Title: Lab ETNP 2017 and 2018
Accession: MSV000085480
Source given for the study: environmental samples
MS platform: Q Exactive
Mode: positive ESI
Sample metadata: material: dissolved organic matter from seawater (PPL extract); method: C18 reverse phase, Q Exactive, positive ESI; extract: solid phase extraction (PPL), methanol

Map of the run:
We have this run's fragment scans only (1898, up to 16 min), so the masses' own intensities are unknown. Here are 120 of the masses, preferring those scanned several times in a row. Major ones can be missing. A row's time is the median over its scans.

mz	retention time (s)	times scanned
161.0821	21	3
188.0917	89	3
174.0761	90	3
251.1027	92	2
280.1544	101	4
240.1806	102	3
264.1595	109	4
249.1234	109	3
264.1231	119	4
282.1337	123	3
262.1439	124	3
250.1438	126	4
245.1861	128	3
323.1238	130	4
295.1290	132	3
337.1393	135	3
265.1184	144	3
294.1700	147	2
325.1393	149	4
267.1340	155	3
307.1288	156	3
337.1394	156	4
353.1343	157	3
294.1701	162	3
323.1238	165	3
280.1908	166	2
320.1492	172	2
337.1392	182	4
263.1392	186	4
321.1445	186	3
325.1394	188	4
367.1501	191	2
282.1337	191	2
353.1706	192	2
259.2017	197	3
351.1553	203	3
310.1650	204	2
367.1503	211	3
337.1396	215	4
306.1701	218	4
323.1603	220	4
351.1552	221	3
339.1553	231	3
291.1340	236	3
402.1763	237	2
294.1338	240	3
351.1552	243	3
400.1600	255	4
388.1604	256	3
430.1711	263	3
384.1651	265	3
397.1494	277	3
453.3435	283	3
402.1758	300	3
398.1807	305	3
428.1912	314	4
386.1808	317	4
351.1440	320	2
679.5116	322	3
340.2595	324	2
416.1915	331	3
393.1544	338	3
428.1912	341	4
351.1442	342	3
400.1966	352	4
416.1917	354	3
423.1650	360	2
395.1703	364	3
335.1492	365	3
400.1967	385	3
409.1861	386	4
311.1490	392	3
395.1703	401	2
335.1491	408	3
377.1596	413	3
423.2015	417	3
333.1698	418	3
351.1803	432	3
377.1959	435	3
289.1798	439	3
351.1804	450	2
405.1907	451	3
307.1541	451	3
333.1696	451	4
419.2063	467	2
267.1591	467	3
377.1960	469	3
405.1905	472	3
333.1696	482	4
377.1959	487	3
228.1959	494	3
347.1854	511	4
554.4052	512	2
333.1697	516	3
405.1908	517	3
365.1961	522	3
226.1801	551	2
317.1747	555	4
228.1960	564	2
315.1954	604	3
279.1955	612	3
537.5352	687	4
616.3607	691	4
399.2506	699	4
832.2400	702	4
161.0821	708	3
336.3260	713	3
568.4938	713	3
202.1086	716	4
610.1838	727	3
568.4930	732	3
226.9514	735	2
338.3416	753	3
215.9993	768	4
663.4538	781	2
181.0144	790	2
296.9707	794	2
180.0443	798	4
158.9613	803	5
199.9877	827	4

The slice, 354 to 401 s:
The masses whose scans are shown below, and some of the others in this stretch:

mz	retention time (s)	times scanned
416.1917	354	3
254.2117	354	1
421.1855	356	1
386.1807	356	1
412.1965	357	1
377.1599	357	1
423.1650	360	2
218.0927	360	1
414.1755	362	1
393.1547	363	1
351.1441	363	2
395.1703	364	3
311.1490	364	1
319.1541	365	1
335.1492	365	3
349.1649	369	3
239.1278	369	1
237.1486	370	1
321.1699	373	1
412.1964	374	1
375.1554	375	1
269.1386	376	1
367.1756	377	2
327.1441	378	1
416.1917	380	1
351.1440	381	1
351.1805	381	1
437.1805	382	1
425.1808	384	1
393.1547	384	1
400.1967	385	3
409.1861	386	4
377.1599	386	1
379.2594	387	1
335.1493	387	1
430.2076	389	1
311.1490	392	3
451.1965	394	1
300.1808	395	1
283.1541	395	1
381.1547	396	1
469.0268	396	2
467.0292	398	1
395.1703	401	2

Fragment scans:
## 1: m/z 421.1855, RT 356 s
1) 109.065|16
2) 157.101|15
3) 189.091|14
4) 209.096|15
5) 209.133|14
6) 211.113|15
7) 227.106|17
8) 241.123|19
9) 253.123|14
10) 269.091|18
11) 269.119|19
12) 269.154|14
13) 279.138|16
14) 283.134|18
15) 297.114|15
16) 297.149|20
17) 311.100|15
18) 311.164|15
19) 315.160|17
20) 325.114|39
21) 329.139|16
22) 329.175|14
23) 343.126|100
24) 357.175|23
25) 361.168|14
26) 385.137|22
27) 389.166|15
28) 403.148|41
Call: C22H29O8+; most likely C22H28O8 as [M+H]+. No structure assigned. This scan alone may not settle the call.
Peaks:
109.065: C7H9O+
157.101: C12H13+
189.091: C12H13O2+
209.096: C15H13O+
209.133: C16H17+
211.113: C15H15O+
227.106: C15H15O2+ (loss of C7H14O6)
241.123: C16H17O2+ (loss of C6H12O6)
253.123: C17H17O2+ (loss of C5H12O6)
269.154: C18H21O2+ (loss of C4H8O6)
279.138: C19H19O2+
283.134: C18H19O3+ (loss of C4H10O5)
297.149: C19H21O3+ (loss of C3H8O5)
311.164: C20H23O3+ (loss of C2H6O5)
315.160: C19H23O4+ (loss of C3H6O4)
329.139: C19H21O5+ (loss of C3H8O3)
329.175: C20H25O4+ (loss of C2H4O4)

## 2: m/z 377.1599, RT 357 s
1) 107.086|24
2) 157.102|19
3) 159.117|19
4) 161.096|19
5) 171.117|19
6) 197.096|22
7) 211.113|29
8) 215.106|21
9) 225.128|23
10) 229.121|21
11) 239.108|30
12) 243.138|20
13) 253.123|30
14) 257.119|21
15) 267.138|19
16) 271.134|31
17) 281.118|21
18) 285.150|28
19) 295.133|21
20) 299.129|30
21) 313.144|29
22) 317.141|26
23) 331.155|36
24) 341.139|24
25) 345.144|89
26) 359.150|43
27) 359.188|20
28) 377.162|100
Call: Precursor loses H2O to 359.150, 2 H2O to 341.139, CH2O2 to 331.155, CH2O2 + H2O to 313.144. Low-mass fragments fit 159.117 C12H15+, 157.102 C12H13+, 107.086 C8H11+.

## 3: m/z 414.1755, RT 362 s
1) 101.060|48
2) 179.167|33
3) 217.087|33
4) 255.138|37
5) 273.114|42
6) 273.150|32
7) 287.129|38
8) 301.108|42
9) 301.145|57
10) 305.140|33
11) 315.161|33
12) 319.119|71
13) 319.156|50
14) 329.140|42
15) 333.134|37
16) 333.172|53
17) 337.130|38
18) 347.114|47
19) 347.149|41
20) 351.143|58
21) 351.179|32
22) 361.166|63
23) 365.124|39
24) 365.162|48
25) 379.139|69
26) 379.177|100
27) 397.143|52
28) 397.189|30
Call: The ion is C19H28NO9+.

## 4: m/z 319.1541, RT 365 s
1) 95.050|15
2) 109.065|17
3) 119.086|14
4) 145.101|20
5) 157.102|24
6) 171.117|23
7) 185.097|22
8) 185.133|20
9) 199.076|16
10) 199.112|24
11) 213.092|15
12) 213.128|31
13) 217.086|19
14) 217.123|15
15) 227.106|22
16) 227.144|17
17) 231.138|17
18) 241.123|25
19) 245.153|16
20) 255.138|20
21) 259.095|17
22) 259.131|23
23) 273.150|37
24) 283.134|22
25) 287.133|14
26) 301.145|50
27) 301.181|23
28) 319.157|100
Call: Precursor loses H2O to 301.145, 2 H2O to 283.134, CH2O2 to 273.150, C6H10O5 to 157.102. Low-mass fragments fit 171.117 C13H15+, 157.102 C12H13+, 145.101 C11H13+, 119.086 C9H11+, 109.065 C7H9O+, 95.050 C6H7O+.

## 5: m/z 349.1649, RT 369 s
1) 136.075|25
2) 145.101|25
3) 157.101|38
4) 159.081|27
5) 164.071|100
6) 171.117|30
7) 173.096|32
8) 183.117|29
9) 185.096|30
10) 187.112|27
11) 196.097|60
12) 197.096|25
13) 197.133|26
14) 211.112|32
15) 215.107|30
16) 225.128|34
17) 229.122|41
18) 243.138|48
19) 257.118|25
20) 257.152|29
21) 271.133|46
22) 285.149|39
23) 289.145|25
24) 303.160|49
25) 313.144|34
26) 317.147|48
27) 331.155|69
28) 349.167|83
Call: Precursor loses H2O to 331.155, 2 H2O to 313.144, CH2O2 to 303.160, CH2O2 + H2O to 285.149. Low-mass fragments fit 171.117 C13H15+, 157.101 C12H13+, 145.101 C11H13+, 136.075 C8H10NO+. Possible markers: 136.075 (tyrosine immonium).

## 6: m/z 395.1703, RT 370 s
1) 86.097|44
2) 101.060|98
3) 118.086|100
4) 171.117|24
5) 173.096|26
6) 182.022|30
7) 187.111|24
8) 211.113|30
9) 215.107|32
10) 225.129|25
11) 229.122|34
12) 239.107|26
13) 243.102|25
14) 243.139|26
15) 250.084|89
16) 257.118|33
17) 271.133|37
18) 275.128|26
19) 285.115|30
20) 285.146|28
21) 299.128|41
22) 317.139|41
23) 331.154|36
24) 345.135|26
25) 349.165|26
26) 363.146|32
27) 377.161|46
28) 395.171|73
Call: Precursor loses H2O to 377.161, CH2O2 to 349.165, CH2O2 + H2O to 331.154, C6H12O6 to 215.107. Low-mass fragments fit 171.117 C13H15+, 118.086 C5H12NO2+, 101.060 C5H9O2+, 86.097 C5H12N+. Possible markers: 86.097 (leucine or isoleucine immonium).

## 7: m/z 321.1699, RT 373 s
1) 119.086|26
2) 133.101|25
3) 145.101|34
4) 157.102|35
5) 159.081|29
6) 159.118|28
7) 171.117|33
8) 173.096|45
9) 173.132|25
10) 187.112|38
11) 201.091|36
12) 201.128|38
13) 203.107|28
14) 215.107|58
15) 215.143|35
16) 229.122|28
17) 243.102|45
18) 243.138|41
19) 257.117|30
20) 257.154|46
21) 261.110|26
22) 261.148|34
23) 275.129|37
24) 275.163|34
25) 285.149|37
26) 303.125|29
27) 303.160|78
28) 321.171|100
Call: C18H25O5+; most likely C18H24O5 as [M+H]+. No structure assigned.
Peaks:
119.086: C9H11+
133.101: C10H13+ (loss of C8H12O5)
145.101: C11H13+ (loss of C7H12O5)
157.102: C12H13+ (loss of C6H12O5)
159.081: C11H11O+ (loss of C7H14O4)
159.118: C12H15+ (loss of C6H10O5)
171.117: C13H15+ (loss of C5H10O5)
173.096: C12H13O+ (loss of C6H12O4)
173.132: C13H17+ (loss of C5H8O5)
187.112: C13H15O+ (loss of C5H10O4)
201.091: C13H13O2+ (loss of C5H12O3)
201.128: C14H17O+ (loss of C4H8O4)
203.107: C13H15O2+ (loss of C5H10O3)
215.107: C14H15O2+ (loss of C4H10O3)
215.143: C15H19O+ (loss of C3H6O4)
229.122: C15H17O2+ (loss of C3H8O3)
243.102: C15H15O3+
243.138: C16H19O2+ (loss of C2H6O3)
257.117: C16H17O3+
257.154: C17H21O2+ (loss of CH2O2 + H2O)
261.148: C16H21O3+ (loss of C2H4O2)
275.129: C16H19O4+ (loss of C2H6O)
285.149: C18H21O3+ (loss of 2 H2O)
321.171: C18H25O5+ (precursor)

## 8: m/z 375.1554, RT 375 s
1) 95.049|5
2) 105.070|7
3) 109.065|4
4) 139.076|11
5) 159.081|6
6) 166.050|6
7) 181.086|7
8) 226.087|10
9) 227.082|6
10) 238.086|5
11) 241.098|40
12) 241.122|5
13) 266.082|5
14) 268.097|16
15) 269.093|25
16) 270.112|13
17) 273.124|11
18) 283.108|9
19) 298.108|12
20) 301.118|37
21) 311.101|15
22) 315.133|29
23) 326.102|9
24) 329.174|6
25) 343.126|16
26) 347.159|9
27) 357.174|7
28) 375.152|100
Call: Low-mass fragments fit 139.076 C8H11O2+, 109.065 C7H9O+, 105.070 C8H9+, 95.049 C6H7O+.

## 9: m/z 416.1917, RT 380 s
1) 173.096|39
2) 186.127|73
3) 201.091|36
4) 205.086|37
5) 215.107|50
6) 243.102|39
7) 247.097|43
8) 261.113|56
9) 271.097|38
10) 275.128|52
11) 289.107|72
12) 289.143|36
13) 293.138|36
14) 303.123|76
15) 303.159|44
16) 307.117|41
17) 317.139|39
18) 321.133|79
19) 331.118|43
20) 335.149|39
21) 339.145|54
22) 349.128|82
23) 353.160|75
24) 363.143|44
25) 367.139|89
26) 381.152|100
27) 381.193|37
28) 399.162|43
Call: The ion is C19H30NO9+.
Peaks:
173.096: C12H13O+
186.127: C13H16N+
201.091: C13H13O2+
205.086: C12H13O3+
215.107: C14H15O2+
271.097: C16H15O4+
275.128: C16H19O4+
289.107: C16H17O5+
289.143: C17H21O4+
293.138: C16H21O5+ (loss of C3H9NO4)
303.123: C17H19O5+
303.159: C18H23O4+
307.117: C16H19O6+
317.139: C18H21O5+
321.133: C17H21O6+
331.118: C18H19O6+
335.149: C18H23O6+
339.145: C17H23O7+ (loss of C2H7NO2)
349.128: C18H21O7+
353.160: C18H25O7+ (loss of CH5NO2)
363.143: C19H23O7+ (loss of 2 H2O + NH3)
367.139: C18H23O8+

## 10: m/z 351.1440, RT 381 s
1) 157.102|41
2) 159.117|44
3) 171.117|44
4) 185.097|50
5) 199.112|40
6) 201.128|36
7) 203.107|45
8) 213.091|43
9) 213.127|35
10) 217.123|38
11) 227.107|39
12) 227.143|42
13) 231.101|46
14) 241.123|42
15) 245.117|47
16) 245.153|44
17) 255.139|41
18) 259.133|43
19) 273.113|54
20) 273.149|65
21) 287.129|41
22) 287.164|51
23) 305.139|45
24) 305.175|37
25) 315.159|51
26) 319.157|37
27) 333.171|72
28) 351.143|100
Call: C18H23O7+; most likely C18H22O7 as [M+H]+. No structure assigned.
Peaks:
157.102: C12H13+ (loss of C6H10O7)
159.117: C12H15+ (loss of C6H8O7)
171.117: C13H15+ (loss of C5H8O7)
185.097: C13H13O+ (loss of C5H10O6)
199.112: C14H15O+ (loss of C4H8O6)
201.128: C14H17O+ (loss of C4H6O6)
203.107: C13H15O2+ (loss of C5H8O5)
213.091: C14H13O2+ (loss of C4H10O5)
213.127: C15H17O+ (loss of C3H6O6)
217.123: C14H17O2+ (loss of C4H6O5)
227.107: C15H15O2+ (loss of C3H8O5)
227.143: C16H19O+ (loss of C2H4O6)
231.101: C14H15O3+ (loss of C4H8O4)
241.123: C16H17O2+ (loss of C2H6O5)
245.117: C15H17O3+ (loss of C3H6O4)
245.153: C16H21O2+ (loss of C2H2O5)
259.133: C16H19O3+ (loss of C2H4O4)
273.113: C16H17O4+ (loss of C2H6O3)
273.149: C17H21O3+ (loss of CH2O4)
287.129: C17H19O4+ (loss of CH2O2 + H2O)
305.139: C17H21O5+ (loss of CH2O2)
351.143: C18H23O7+ (precursor)

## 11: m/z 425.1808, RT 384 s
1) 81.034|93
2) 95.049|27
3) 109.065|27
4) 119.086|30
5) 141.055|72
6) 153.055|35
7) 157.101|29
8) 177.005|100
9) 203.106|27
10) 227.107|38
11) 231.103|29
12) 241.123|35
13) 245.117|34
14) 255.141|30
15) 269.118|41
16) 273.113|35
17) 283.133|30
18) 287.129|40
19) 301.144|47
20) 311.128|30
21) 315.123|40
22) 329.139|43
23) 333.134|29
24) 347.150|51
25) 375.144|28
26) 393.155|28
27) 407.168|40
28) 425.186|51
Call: C21H29O9+; most likely C21H28O9 as [M+H]+. No structure assigned.
Peaks:
81.034: C5H5O+
95.049: C6H7O+
109.065: C7H9O+
119.086: C9H11+
141.055: C7H9O3+
153.055: C8H9O3+
157.101: C12H13+
203.106: C13H15O2+
227.107: C15H15O2+ (loss of C6H14O7)
231.103: C14H15O3+ (loss of C7H14O6)
241.123: C16H17O2+ (loss of C5H12O7)
245.117: C15H17O3+ (loss of C6H12O6)
273.113: C16H17O4+ (loss of C5H12O5)
283.133: C18H19O3+
287.129: C17H19O4+ (loss of C4H10O5)
301.144: C18H21O4+ (loss of C3H8O5)
311.128: C19H19O4+
315.123: C18H19O5+
329.139: C19H21O5+
333.134: C18H21O6+ (loss of C3H8O3)
347.150: C19H23O6+ (loss of C2H6O3)
375.144: C20H23O7+
393.155: C20H25O8+ (loss of CH4O)
425.186: C21H29O9+ (precursor)

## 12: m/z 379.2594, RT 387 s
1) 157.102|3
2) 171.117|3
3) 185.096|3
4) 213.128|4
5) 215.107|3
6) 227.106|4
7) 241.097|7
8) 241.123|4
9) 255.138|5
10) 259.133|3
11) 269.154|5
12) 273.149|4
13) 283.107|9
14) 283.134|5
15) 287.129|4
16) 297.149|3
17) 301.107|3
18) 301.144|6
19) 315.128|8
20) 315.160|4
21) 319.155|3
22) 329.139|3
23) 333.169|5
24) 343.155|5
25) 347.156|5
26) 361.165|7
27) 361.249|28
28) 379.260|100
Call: Precursor loses H2O to 361.249. Low-mass fragments fit 171.117 C13H15+.

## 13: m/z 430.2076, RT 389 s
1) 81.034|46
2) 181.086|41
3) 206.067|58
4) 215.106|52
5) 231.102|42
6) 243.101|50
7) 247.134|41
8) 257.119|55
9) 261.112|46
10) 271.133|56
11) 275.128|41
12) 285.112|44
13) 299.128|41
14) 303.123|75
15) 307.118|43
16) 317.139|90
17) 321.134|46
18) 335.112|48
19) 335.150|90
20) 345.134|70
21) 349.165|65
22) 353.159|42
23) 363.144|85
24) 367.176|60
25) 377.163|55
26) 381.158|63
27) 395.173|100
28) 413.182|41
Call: The ion is C20H32NO9+.
Peaks:
81.034: C5H5O+
181.086: C10H13O3+
215.106: C14H15O2+
231.102: C14H15O3+
247.134: C15H19O3+ (loss of C5H13NO6)
271.133: C17H19O3+
285.112: C17H17O4+
299.128: C18H19O4+
303.123: C17H19O5+
317.139: C18H21O5+
321.134: C17H21O6+
335.112: C17H19O7+
335.150: C18H23O6+
345.134: C19H21O6+
349.165: C19H25O6+
353.159: C18H25O7+ (loss of C2H7NO2)
363.144: C19H23O7+
367.176: C19H27O7+ (loss of CH5NO2)
413.182: C20H29O9+ (loss of NH3)

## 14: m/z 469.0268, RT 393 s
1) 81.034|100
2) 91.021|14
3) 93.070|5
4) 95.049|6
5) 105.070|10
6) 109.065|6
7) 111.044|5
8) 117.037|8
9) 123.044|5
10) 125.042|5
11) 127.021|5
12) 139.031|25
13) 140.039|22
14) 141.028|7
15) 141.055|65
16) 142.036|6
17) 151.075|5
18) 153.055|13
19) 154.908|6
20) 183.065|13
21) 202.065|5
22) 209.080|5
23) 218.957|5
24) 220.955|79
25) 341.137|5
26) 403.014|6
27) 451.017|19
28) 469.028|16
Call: Formula candidates: C19H19O8P2S+, score 0.11. Precursor loses H2O to 451.017. Low-mass fragments fit 153.055 C8H9O3+, 141.055 C7H9O3+, 123.044 C7H7O2+, 111.044 C6H7O2+, 109.065 C7H9O+, 105.070 C8H9+, 95.049 C6H7O+, 81.034 C5H5O+.

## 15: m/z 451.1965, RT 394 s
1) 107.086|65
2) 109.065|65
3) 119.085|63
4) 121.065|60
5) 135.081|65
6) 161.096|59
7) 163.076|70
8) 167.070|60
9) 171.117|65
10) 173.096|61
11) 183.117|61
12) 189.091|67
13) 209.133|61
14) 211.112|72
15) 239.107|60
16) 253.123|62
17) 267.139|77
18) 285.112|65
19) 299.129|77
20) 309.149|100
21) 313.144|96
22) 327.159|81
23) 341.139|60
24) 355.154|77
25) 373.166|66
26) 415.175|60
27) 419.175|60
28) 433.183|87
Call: C23H31O9+; most likely C23H30O9 as [M+H]+. No structure assigned.
Peaks:
107.086: C8H11+
109.065: C7H9O+
119.085: C9H11+
121.065: C8H9O+
135.081: C9H11O+
161.096: C11H13O+
163.076: C10H11O2+
167.070: C9H11O3+
171.117: C13H15+
173.096: C12H13O+
183.117: C14H15+
189.091: C12H13O2+
209.133: C16H17+
211.112: C15H15O+
239.107: C16H15O2+
253.123: C17H17O2+ (loss of C6H14O7)
267.139: C18H19O2+ (loss of C5H12O7)
285.112: C17H17O4+ (loss of C6H14O5)
299.129: C18H19O4+ (loss of C5H12O5)
309.149: C20H21O3+
313.144: C19H21O4+ (loss of C4H10O5)
327.159: C20H23O4+ (loss of C3H8O5)
341.139: C20H21O5+
355.154: C21H23O5+
373.166: C21H25O6+ (loss of C2H6O3)
415.175: C23H27O7+ (loss of 2 H2O)

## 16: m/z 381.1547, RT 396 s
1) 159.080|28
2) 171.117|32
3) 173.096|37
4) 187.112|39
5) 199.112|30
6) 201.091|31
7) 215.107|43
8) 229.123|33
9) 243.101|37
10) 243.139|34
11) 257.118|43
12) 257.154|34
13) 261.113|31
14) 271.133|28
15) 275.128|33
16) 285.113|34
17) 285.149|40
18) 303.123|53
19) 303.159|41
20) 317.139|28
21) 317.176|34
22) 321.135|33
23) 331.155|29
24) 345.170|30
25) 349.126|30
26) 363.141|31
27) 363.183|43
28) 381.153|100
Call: C19H25O8+; most likely C19H24O8 as [M+H]+. No structure assigned.
Peaks:
159.080: C11H11O+
171.117: C13H15+
173.096: C12H13O+
187.112: C13H15O+ (loss of C6H10O7)
199.112: C14H15O+ (loss of C5H10O7)
201.091: C13H13O2+ (loss of C6H12O6)
215.107: C14H15O2+ (loss of C5H10O6)
229.123: C15H17O2+ (loss of C4H8O6)
243.101: C15H15O3+ (loss of C4H10O5)
243.139: C16H19O2+ (loss of C3H6O6)
257.118: C16H17O3+ (loss of C3H8O5)
257.154: C17H21O2+ (loss of C2H4O6)
261.113: C15H17O4+ (loss of C4H8O4)
271.133: C17H19O3+ (loss of C2H6O5)
275.128: C16H19O4+ (loss of C3H6O4)
285.113: C17H17O4+
285.149: C18H21O3+ (loss of CH4O5)
303.123: C17H19O5+ (loss of C2H6O3)
303.159: C18H23O4+ (loss of CH2O4)
317.139: C18H21O5+ (loss of CH2O2 + H2O)
381.153: C19H25O8+ (precursor)

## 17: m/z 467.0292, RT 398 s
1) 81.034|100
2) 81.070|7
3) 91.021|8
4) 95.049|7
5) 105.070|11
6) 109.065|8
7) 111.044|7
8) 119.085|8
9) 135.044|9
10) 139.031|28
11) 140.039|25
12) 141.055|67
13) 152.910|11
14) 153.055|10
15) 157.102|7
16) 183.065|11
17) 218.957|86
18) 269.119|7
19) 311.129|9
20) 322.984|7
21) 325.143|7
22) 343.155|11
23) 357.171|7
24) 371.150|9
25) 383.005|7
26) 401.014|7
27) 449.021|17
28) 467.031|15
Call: Low-mass fragments fit 157.102 C12H13+, 153.055 C8H9O3+, 141.055 C7H9O3+, 119.085 C9H11+, 111.044 C6H7O2+, 109.065 C7H9O+, 105.070 C8H9+, 95.049 C6H7O+, 81.070 C6H9+, 81.034 C5H5O+.

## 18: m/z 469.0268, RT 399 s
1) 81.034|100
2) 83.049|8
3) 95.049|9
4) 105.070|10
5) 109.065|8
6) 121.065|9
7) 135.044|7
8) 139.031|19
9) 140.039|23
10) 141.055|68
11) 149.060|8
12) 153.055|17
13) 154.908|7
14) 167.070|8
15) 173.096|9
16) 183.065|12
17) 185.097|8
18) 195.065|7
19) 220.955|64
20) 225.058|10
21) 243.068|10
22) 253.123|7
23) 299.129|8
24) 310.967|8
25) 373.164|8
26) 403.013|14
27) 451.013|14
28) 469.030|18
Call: Low-mass fragments fit 167.070 C9H11O3+, 153.055 C8H9O3+, 141.055 C7H9O3+, 121.065 C8H9O+, 109.065 C7H9O+, 105.070 C8H9+, 95.049 C6H7O+, 83.049 C5H7O+, 81.034 C5H5O+.

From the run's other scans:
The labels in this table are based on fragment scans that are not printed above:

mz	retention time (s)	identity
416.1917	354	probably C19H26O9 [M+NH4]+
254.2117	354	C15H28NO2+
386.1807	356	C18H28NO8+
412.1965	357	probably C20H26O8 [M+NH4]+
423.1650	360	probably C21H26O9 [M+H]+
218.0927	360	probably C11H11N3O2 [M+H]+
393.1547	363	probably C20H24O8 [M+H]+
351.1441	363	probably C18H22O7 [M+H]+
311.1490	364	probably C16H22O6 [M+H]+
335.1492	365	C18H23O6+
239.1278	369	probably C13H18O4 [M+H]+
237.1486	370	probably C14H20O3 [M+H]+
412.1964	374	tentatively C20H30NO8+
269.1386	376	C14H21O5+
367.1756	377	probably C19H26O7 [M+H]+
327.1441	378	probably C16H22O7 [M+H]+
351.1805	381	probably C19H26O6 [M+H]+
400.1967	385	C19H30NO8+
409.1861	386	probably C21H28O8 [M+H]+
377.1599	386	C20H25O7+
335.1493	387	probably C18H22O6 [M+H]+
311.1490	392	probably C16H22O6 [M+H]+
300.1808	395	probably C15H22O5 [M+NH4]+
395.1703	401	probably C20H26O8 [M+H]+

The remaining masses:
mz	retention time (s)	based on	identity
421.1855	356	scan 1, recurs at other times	probably C22H28O8 [M+H]+ (perhaps background, or a peak's tail)
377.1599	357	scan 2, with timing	probably [M+H-H2O]+ of the molecule that gives 412.1965 (C20H26O8)
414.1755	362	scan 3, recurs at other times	probably C19H28NO9+ (perhaps background, or a peak's tail)
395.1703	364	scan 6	no label
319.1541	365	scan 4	no label
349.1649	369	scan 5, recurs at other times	no label (perhaps background, or a peak's tail)
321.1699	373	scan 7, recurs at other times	probably C18H24O5 [M+H]+ (perhaps background, or a peak's tail)
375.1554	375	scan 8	no label
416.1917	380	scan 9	C19H30NO9+
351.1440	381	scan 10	probably C18H22O7 [M+H]+
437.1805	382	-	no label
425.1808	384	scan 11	probably C21H28O9 [M+H]+
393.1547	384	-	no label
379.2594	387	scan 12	no label
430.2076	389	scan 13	C20H32NO9+
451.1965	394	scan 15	probably C23H30O9 [M+H]+
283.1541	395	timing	probably [M+H]+ of the molecule that gives 300.1808 (C15H22O5)
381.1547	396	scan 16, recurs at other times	probably C19H24O8 [M+H]+ (perhaps background, or a peak's tail)
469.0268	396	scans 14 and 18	no label
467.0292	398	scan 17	no label

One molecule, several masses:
- At 357 s, 2 masses probably come from one molecule, C20H26O8: 412.1965 [M+NH4]+ and 377.1599 [M+H-H2O]+.
- At 395 s, 2 masses probably come from one molecule, C15H22O5: 300.1808 [M+NH4]+ and 283.1541 [M+H]+.